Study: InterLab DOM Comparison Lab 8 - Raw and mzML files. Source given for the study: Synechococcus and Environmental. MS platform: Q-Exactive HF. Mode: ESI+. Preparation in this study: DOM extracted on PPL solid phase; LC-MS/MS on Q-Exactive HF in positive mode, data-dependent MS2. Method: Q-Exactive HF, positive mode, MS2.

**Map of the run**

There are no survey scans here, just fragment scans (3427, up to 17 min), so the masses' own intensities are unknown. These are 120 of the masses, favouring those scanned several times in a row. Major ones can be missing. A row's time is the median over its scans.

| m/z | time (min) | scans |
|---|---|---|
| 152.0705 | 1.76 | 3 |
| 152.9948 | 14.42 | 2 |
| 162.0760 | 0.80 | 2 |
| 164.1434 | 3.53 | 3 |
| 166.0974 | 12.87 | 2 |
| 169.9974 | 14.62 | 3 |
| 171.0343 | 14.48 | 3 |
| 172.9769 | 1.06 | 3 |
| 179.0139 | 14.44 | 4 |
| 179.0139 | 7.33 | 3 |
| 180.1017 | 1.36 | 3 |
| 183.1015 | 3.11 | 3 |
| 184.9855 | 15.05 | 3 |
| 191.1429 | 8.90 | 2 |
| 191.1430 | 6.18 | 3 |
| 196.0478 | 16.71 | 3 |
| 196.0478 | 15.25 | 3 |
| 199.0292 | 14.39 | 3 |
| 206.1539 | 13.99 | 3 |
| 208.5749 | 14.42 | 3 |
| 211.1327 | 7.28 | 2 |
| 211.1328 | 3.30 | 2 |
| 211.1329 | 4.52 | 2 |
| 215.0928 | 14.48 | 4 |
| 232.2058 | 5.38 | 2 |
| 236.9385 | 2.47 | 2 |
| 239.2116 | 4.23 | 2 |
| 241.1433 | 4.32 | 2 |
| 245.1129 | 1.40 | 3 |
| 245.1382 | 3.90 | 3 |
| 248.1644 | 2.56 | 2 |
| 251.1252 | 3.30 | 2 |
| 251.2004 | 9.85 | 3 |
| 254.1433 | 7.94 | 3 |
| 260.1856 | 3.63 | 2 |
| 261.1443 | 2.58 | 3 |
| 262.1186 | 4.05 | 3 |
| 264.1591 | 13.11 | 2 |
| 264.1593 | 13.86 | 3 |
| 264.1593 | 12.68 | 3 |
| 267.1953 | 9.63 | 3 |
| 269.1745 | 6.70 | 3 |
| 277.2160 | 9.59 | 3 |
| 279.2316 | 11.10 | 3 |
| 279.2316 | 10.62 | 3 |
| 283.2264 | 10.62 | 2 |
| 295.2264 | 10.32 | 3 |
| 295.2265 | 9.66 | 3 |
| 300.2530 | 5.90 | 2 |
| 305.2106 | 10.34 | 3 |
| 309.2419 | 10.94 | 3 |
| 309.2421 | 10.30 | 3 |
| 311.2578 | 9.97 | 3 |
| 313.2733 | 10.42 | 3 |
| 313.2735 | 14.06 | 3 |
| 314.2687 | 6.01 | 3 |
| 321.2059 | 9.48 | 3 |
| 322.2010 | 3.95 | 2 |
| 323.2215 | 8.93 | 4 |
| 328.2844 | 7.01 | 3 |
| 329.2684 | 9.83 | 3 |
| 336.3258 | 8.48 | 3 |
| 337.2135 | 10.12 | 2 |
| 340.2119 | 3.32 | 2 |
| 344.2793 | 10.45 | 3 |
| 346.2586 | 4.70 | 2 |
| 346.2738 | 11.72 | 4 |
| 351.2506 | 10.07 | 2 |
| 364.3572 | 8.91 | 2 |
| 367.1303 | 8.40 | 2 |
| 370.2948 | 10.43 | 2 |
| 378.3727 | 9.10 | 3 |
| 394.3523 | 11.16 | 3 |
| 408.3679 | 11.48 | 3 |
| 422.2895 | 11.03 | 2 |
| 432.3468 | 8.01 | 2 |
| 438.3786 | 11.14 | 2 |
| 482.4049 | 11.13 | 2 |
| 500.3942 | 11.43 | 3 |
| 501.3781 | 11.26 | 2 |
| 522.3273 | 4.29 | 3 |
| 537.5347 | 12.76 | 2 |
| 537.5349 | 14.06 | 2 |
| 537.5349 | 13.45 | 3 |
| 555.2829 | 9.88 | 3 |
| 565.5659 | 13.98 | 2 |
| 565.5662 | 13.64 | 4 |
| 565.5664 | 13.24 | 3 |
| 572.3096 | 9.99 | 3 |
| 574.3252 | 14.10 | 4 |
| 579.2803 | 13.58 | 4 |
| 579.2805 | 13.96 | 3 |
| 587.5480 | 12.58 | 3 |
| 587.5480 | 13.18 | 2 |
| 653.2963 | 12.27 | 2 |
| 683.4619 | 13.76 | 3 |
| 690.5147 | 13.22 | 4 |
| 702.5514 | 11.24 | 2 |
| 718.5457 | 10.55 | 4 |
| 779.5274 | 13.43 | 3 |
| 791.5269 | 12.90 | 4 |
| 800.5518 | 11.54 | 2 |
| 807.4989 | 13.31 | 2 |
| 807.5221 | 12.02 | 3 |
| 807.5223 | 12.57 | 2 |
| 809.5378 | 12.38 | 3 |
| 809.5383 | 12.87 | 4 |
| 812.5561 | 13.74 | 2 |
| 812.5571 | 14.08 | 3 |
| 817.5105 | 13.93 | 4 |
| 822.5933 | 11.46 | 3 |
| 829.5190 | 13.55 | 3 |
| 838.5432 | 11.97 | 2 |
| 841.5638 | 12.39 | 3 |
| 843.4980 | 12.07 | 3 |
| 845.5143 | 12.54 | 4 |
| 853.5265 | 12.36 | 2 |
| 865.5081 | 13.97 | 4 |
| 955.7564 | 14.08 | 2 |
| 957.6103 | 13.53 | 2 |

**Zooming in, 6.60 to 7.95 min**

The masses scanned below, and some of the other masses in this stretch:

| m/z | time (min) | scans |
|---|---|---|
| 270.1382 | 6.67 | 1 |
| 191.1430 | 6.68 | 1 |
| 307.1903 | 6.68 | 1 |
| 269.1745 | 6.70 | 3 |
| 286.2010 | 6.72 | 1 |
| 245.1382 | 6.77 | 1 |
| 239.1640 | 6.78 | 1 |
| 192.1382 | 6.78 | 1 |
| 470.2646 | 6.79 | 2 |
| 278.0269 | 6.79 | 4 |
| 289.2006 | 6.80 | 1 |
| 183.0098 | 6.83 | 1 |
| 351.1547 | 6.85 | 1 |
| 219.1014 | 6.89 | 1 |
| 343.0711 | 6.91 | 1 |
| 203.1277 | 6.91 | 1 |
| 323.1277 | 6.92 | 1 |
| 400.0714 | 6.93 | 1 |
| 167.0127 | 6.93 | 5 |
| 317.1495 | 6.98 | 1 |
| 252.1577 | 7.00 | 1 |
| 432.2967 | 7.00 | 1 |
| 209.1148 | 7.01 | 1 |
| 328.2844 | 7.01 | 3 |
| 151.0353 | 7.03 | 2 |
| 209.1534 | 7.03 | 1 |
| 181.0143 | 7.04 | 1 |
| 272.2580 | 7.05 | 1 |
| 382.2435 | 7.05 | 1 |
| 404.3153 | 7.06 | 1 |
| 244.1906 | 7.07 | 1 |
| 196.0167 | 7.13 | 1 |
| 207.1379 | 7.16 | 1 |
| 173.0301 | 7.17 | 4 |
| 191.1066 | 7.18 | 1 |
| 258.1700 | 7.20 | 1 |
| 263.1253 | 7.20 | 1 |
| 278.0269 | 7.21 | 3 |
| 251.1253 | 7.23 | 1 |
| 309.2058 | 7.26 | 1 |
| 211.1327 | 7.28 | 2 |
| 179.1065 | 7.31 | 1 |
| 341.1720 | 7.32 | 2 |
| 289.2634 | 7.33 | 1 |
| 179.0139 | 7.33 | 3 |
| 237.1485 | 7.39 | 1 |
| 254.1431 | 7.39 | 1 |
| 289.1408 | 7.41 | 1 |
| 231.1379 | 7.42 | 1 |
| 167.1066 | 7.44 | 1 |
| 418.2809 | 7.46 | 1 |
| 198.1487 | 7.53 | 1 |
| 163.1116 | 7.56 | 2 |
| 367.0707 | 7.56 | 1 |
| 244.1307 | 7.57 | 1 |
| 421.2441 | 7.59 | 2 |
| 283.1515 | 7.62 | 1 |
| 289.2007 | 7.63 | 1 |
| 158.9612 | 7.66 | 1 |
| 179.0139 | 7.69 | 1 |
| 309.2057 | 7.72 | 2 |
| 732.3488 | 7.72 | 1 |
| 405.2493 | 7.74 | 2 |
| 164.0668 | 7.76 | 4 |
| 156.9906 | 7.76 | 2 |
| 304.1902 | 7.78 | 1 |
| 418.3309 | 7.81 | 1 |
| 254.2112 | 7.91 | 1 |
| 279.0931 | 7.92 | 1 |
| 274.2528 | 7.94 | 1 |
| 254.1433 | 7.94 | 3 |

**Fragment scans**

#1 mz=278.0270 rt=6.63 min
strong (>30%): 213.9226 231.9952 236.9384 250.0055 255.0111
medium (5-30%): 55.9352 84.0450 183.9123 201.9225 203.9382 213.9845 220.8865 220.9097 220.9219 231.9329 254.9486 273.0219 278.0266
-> Reads as metal adduct ion. Estimated probability 0.59.

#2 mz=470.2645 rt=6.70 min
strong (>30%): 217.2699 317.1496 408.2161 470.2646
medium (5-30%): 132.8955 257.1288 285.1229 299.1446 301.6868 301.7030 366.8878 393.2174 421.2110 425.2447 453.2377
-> Ion formula C26H36N3O5+; adduct and structure open.

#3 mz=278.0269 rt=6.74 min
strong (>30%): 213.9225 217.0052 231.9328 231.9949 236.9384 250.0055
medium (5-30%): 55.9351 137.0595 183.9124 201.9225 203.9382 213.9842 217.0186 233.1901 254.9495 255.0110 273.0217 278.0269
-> Reads as inorganic or metal-containing ion. Estimated probability 0.80.

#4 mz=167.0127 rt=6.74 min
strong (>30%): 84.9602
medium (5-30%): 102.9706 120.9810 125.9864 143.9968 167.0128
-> Reads as inorganic or metal-containing ion. Estimated probability 0.80.

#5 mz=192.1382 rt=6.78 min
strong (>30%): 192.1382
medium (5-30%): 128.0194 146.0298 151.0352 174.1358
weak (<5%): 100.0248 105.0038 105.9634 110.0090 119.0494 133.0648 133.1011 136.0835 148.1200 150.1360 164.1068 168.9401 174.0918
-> Ion formula probably C12H18NO+. This ion alone may not settle the call.

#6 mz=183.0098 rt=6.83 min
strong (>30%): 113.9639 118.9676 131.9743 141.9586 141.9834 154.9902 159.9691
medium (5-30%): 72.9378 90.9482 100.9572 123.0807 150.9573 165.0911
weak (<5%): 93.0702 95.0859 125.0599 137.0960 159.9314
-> Reads as inorganic or metal-containing ion. Estimated probability 0.80.

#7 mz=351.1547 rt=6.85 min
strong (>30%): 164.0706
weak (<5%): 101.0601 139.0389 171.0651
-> Ion formula probably C17H23N2O6+. Estimated probability 0.58.
Peak assignments:
  m/z 101.0601 C5H9O2+
  m/z 139.0389 C7H7O3+
  m/z 164.0706 C9H10NO2+

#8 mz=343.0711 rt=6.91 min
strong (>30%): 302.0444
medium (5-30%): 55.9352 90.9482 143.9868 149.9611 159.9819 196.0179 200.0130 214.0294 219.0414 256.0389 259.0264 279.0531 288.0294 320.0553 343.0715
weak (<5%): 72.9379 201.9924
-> Reads as iron adduct ion (FeC13H21NO6+). Estimated probability 0.86.

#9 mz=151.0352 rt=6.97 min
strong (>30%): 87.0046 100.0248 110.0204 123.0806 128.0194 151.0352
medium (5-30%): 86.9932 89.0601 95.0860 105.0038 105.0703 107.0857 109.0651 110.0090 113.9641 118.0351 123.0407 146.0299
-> Neutral losses: CO to 123.0407. No formula scored well. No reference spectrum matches.

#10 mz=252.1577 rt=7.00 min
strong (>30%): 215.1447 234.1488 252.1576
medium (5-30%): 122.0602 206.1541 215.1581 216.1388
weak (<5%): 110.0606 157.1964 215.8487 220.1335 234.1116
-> Neutral losses: H2O to 234.1488. Low-mass fragments fit 122.0602 C7H8NO+. No formula scored well. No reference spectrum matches.

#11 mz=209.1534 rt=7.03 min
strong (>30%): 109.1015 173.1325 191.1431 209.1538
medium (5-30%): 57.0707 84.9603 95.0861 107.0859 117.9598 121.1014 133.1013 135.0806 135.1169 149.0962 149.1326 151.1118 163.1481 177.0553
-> C13H21O2+; most likely C13H20O2 as [M+H]+. No structure assigned. Estimated probability 0.85.
Peak assignments:
  m/z 57.0707 C4H9+
  m/z 95.0861 C7H11+
  m/z 107.0859 C8H11+
  m/z 109.1015 C8H13+
  m/z 121.1014 C9H13+ loss of C4H8O2
  m/z 133.1013 C10H13+ loss of C3H8O2
  m/z 135.0806 C9H11O+ loss of C4H10O
  m/z 135.1169 C10H15+ loss of C3H6O2
  m/z 149.0962 C10H13O+ loss of C3H8O
  m/z 149.1326 C11H17+ loss of C2H4O2
  m/z 151.1118 C10H15O+ loss of C3H6O
  m/z 163.1481 C12H19+ loss of CH2O2
  m/z 173.1325 C13H17+ loss of 2 H2O
  m/z 191.1431 C13H19O+ loss of H2O
  m/z 209.1538 C13H21O2+ (precursor)
Possible structures for C13H20O2 [M+H]+ (probability):
  CC(=O)C=CC12OC1(C)CCCC2(C)C: 0.17
  CC(=O)C=CC1C(C)=CCC(O)C1(C)C: 0.03
  other: 0.80

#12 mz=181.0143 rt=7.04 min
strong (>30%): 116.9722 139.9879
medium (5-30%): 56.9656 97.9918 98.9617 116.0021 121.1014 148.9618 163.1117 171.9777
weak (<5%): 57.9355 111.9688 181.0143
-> Reads as inorganic or metal-containing ion. Estimated probability 0.80.

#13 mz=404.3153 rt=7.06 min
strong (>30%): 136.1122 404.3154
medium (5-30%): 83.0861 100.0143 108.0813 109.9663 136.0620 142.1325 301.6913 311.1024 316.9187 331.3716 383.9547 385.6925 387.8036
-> C25H42NO3+; most likely C25H41NO3 as [M+H]+. No structure assigned.

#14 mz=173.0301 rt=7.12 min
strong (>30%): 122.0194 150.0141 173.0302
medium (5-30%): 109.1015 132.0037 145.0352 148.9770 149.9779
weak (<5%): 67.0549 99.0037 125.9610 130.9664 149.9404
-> Neutral losses: CO to 145.0352. No formula scored well. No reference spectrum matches.

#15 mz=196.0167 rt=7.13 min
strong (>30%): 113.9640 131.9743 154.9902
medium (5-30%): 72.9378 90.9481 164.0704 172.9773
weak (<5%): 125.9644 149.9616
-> Reads as inorganic or metal-containing ion. Estimated probability 0.80.

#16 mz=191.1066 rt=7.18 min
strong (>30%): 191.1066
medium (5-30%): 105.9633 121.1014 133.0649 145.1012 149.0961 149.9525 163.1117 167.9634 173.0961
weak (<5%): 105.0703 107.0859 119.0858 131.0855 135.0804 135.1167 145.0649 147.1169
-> Ion formula C12H15O2+; adduct and structure open. Estimated probability 1.00.
Peak assignments:
  m/z 105.0703 C8H9+ loss of C4H6O2
  m/z 107.0859 C8H11+ loss of C4H4O2
  m/z 119.0858 C9H11+ loss of C3H4O2
  m/z 121.1014 C9H13+ loss of C3H2O2
  m/z 131.0855 C10H11+ loss of C2H4O2
  m/z 133.0649 C9H9O+ loss of C3H6O
  m/z 135.0804 C9H11O+ loss of C3H4O
  m/z 135.1167 C10H15+ loss of C2O2
  m/z 145.0649 C10H9O+ loss of C2H6O
  m/z 145.1012 C11H13+ loss of CH2O2
  m/z 147.1169 C11H15+ loss of CO2
  m/z 149.0961 C10H13O+ loss of C2H2O
  m/z 163.1117 C11H15O+ loss of CO
  m/z 173.0961 C12H13O+ loss of H2O
  m/z 191.1066 C12H15O2+ (precursor)

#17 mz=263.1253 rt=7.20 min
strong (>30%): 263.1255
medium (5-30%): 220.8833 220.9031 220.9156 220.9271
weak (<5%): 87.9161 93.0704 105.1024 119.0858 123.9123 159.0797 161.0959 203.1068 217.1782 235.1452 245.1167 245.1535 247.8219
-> Ion formula C13H20NaO4+; adduct and structure open. This ion alone may not settle the call.

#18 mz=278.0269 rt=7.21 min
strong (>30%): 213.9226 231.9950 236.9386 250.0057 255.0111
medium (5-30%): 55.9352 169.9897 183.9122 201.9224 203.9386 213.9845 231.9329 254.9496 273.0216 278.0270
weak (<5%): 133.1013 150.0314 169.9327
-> Reads as inorganic or metal-containing ion. Estimated probability 0.80.

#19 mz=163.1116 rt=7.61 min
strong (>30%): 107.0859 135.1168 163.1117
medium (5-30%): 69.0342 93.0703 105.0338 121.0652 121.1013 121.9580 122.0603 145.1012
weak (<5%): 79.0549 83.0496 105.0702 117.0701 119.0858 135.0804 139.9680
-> Ion formula C11H15O+; adduct and structure open. Estimated probability 1.00.
Peak assignments:
  m/z 69.0342 C4H5O+ loss of C7H10
  m/z 79.0549 C6H7+ loss of C5H8O
  m/z 83.0496 C5H7O+ loss of C6H8
  m/z 93.0703 C7H9+ loss of C4H6O
  m/z 105.0338 C7H5O+ loss of C4H10
  m/z 105.0702 C8H9+ loss of C3H6O
  m/z 107.0859 C8H11+ loss of C3H4O
  m/z 117.0701 C9H9+ loss of C2H6O
  m/z 119.0858 C9H11+ loss of C2H4O
  m/z 121.0652 C8H9O+ loss of C3H6
  m/z 121.1013 C9H13+ loss of C2H2O
  m/z 135.0804 C9H11O+ loss of C2H4
  m/z 135.1168 C10H15+ loss of CO
  m/z 145.1012 C11H13+ loss of H2O
  m/z 163.1117 C11H15O+ (precursor)

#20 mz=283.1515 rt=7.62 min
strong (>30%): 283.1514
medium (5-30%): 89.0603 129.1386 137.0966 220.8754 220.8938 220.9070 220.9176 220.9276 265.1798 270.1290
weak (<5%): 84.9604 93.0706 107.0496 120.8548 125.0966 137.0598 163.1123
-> Ion formula C13H24NaO5+; adduct and structure open. This ion alone may not settle the call.

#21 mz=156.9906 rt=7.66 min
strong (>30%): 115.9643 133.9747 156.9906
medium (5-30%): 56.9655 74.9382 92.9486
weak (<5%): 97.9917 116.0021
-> Reads as inorganic or metal-containing ion. Estimated probability 0.80.

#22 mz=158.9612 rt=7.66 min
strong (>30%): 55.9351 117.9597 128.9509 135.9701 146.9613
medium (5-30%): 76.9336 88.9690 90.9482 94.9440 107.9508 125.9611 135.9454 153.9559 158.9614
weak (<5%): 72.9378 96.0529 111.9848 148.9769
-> Reads as inorganic or metal-containing ion. Estimated probability 0.80.

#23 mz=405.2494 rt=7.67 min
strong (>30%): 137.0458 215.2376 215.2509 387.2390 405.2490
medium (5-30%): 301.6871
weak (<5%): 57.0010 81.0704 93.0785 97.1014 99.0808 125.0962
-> C21H33N4O4+; most likely C21H32N4O4 as [M+H]+. No structure assigned. Estimated probability 0.76.
Peak assignments:
  m/z 81.0704 C6H9+
  m/z 97.1014 C7H13+
  m/z 125.0962 C8H13O+
  m/z 137.0458 C5H5N4O+
  m/z 387.2390 C21H31N4O3+ loss of H2O
  m/z 405.2490 C21H33N4O4+ (precursor)
Possible structures for C21H32N4O4 [M+H]+ (probability):
  O=C(O)CCCCCCCCCCCCCCC(=O)n1cnc2c(=O)[nH]cnc21 (in silico): 0.07
  CCCCCCC(C(=O)CCCCCCCC(=O)O)n1cnc2c(=O)[nH]cnc21 (in silico): 0.03
  other: 0.90

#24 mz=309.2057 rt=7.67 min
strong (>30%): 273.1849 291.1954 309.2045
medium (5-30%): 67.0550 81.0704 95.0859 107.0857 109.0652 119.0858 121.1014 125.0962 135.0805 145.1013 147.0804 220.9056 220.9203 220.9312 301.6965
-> Ion formula C18H29O4+; adduct and structure open. Estimated probability 0.99.
Peak assignments:
  m/z 67.0550 C5H7+
  m/z 81.0704 C6H9+
  m/z 95.0859 C7H11+
  m/z 107.0857 C8H11+
  m/z 109.0652 C7H9O+
  m/z 119.0858 C9H11+
  m/z 121.1014 C9H13+
  m/z 125.0962 C8H13O+
  m/z 135.0805 C9H11O+
  m/z 145.1013 C11H13+
  m/z 147.0804 C10H11O+
  m/z 273.1849 C18H25O2+ loss of 2 H2O
  m/z 291.1954 C18H27O3+ loss of H2O
  m/z 309.2045 C18H29O4+ (precursor)

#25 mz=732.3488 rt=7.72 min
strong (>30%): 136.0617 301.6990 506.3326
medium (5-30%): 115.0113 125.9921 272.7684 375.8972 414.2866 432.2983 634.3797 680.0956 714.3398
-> Neutral losses: H2O to 714.3398. Low-mass fragments fit 136.0617 C5H6N5+. No formula scored well. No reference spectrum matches.

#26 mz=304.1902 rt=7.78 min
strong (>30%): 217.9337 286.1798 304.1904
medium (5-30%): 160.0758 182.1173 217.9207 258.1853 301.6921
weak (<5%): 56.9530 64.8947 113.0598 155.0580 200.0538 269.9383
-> Ion formula probably C18H26NO3+. Estimated probability 0.68.
Peak assignments:
  m/z 113.0598 C6H9O2+
  m/z 160.0758 C10H10NO+
  m/z 182.1173 C10H16NO2+
  m/z 258.1853 C17H24NO+ loss of CH2O2
  m/z 286.1798 C18H24NO2+ loss of H2O
  m/z 304.1904 C18H26NO3+ (precursor)

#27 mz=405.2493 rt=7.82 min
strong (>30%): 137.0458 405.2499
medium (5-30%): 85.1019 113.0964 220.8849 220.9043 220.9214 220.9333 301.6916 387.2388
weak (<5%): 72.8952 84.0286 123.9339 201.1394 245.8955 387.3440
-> C21H33N4O4+; most likely C21H32N4O4 as [M+H]+. No structure assigned. A better scan would help confirm this. Estimated probability 0.75.
Peak assignments:
  m/z 85.1019 C6H13+
  m/z 113.0964 C7H13O+
  m/z 137.0458 C5H5N4O+
  m/z 201.1394 C13H17N2+
  m/z 387.2388 C21H31N4O3+ loss of H2O
  m/z 405.2499 C21H33N4O4+ (precursor)

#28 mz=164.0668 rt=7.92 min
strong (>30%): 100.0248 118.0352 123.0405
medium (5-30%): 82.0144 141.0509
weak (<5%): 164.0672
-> Reads as magnesium adduct ion (MgC6H10N3O+). Estimated probability 0.56.

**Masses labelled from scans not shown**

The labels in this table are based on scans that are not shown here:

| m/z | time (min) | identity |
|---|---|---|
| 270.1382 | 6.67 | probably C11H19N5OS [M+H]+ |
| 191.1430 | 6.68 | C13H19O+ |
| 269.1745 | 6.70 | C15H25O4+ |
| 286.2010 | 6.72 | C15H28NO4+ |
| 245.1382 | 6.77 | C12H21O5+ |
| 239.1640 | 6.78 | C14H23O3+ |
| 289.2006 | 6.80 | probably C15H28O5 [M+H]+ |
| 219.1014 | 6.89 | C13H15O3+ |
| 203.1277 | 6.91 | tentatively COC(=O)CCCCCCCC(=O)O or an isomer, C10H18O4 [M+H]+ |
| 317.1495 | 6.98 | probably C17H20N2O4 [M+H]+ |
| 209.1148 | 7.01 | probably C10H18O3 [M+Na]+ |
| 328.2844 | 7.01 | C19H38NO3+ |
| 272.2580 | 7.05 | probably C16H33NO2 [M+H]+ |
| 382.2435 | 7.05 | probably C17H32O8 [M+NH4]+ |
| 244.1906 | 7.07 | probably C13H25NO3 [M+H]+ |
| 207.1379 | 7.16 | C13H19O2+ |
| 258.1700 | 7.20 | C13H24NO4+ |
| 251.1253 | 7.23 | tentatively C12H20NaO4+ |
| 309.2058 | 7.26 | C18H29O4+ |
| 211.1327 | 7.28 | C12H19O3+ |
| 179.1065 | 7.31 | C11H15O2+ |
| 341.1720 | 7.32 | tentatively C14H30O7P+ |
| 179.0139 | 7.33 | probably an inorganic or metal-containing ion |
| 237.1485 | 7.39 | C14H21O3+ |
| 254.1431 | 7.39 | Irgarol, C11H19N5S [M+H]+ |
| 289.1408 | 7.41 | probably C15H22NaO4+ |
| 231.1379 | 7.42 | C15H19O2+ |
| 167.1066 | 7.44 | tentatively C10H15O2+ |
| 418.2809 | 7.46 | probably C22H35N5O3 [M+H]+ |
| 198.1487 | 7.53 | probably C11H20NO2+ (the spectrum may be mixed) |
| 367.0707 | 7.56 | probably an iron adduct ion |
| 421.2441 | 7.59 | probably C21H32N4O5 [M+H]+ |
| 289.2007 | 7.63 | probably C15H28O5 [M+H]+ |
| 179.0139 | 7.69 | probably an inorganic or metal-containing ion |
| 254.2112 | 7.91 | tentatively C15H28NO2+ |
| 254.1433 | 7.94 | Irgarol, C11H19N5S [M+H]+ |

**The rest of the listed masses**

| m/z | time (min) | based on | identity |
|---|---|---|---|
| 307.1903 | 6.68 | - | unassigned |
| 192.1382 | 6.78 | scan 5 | tentatively C12H18NO+ |
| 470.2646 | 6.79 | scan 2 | probably C26H36N3O5+ |
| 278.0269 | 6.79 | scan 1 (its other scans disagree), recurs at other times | probably a metal adduct ion (perhaps background, or a peak's tail) |
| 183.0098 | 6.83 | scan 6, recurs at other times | probably an inorganic or metal-containing ion (perhaps background, or a peak's tail) |
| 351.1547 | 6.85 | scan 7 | tentatively C17H23N2O6+ |
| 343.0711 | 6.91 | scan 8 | probably an iron adduct ion |
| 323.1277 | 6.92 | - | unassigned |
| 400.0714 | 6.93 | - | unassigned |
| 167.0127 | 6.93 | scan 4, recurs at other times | probably an inorganic or metal-containing ion (perhaps background, or a peak's tail) |
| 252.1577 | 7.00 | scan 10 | unassigned |
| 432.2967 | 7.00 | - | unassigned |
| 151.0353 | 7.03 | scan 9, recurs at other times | unassigned (perhaps background, or a peak's tail) |
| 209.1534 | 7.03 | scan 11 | probably C13H20O2 [M+H]+ |
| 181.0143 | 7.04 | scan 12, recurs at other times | probably an inorganic or metal-containing ion (perhaps background, or a peak's tail) |
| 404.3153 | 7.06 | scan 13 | probably C25H41NO3 [M+H]+ |
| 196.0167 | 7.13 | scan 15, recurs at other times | probably an inorganic or metal-containing ion (perhaps background, or a peak's tail) |
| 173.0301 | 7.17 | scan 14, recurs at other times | unassigned (perhaps background, or a peak's tail) |
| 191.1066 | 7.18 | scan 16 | C12H15O2+ |
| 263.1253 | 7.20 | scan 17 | probably C13H20NaO4+ |
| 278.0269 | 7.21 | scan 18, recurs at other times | probably an inorganic or metal-containing ion (perhaps background, or a peak's tail) |
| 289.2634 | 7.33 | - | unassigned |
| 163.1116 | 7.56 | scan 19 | C11H15O+ |
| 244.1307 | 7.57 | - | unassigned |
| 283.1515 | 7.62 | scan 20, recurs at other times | probably C13H24NaO5+ (perhaps background, or a peak's tail) |
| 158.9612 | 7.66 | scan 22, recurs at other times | probably an inorganic or metal-containing ion (perhaps background, or a peak's tail) |
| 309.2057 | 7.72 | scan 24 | C18H29O4+ |
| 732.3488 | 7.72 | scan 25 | unassigned |
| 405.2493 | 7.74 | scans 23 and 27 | probably C21H32N4O4 [M+H]+ |
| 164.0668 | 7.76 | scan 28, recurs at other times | probably a magnesium adduct ion (perhaps background, or a peak's tail) |
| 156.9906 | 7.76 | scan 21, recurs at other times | probably an inorganic or metal-containing ion (perhaps background, or a peak's tail) |
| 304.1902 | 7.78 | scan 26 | tentatively C18H26NO3+ |
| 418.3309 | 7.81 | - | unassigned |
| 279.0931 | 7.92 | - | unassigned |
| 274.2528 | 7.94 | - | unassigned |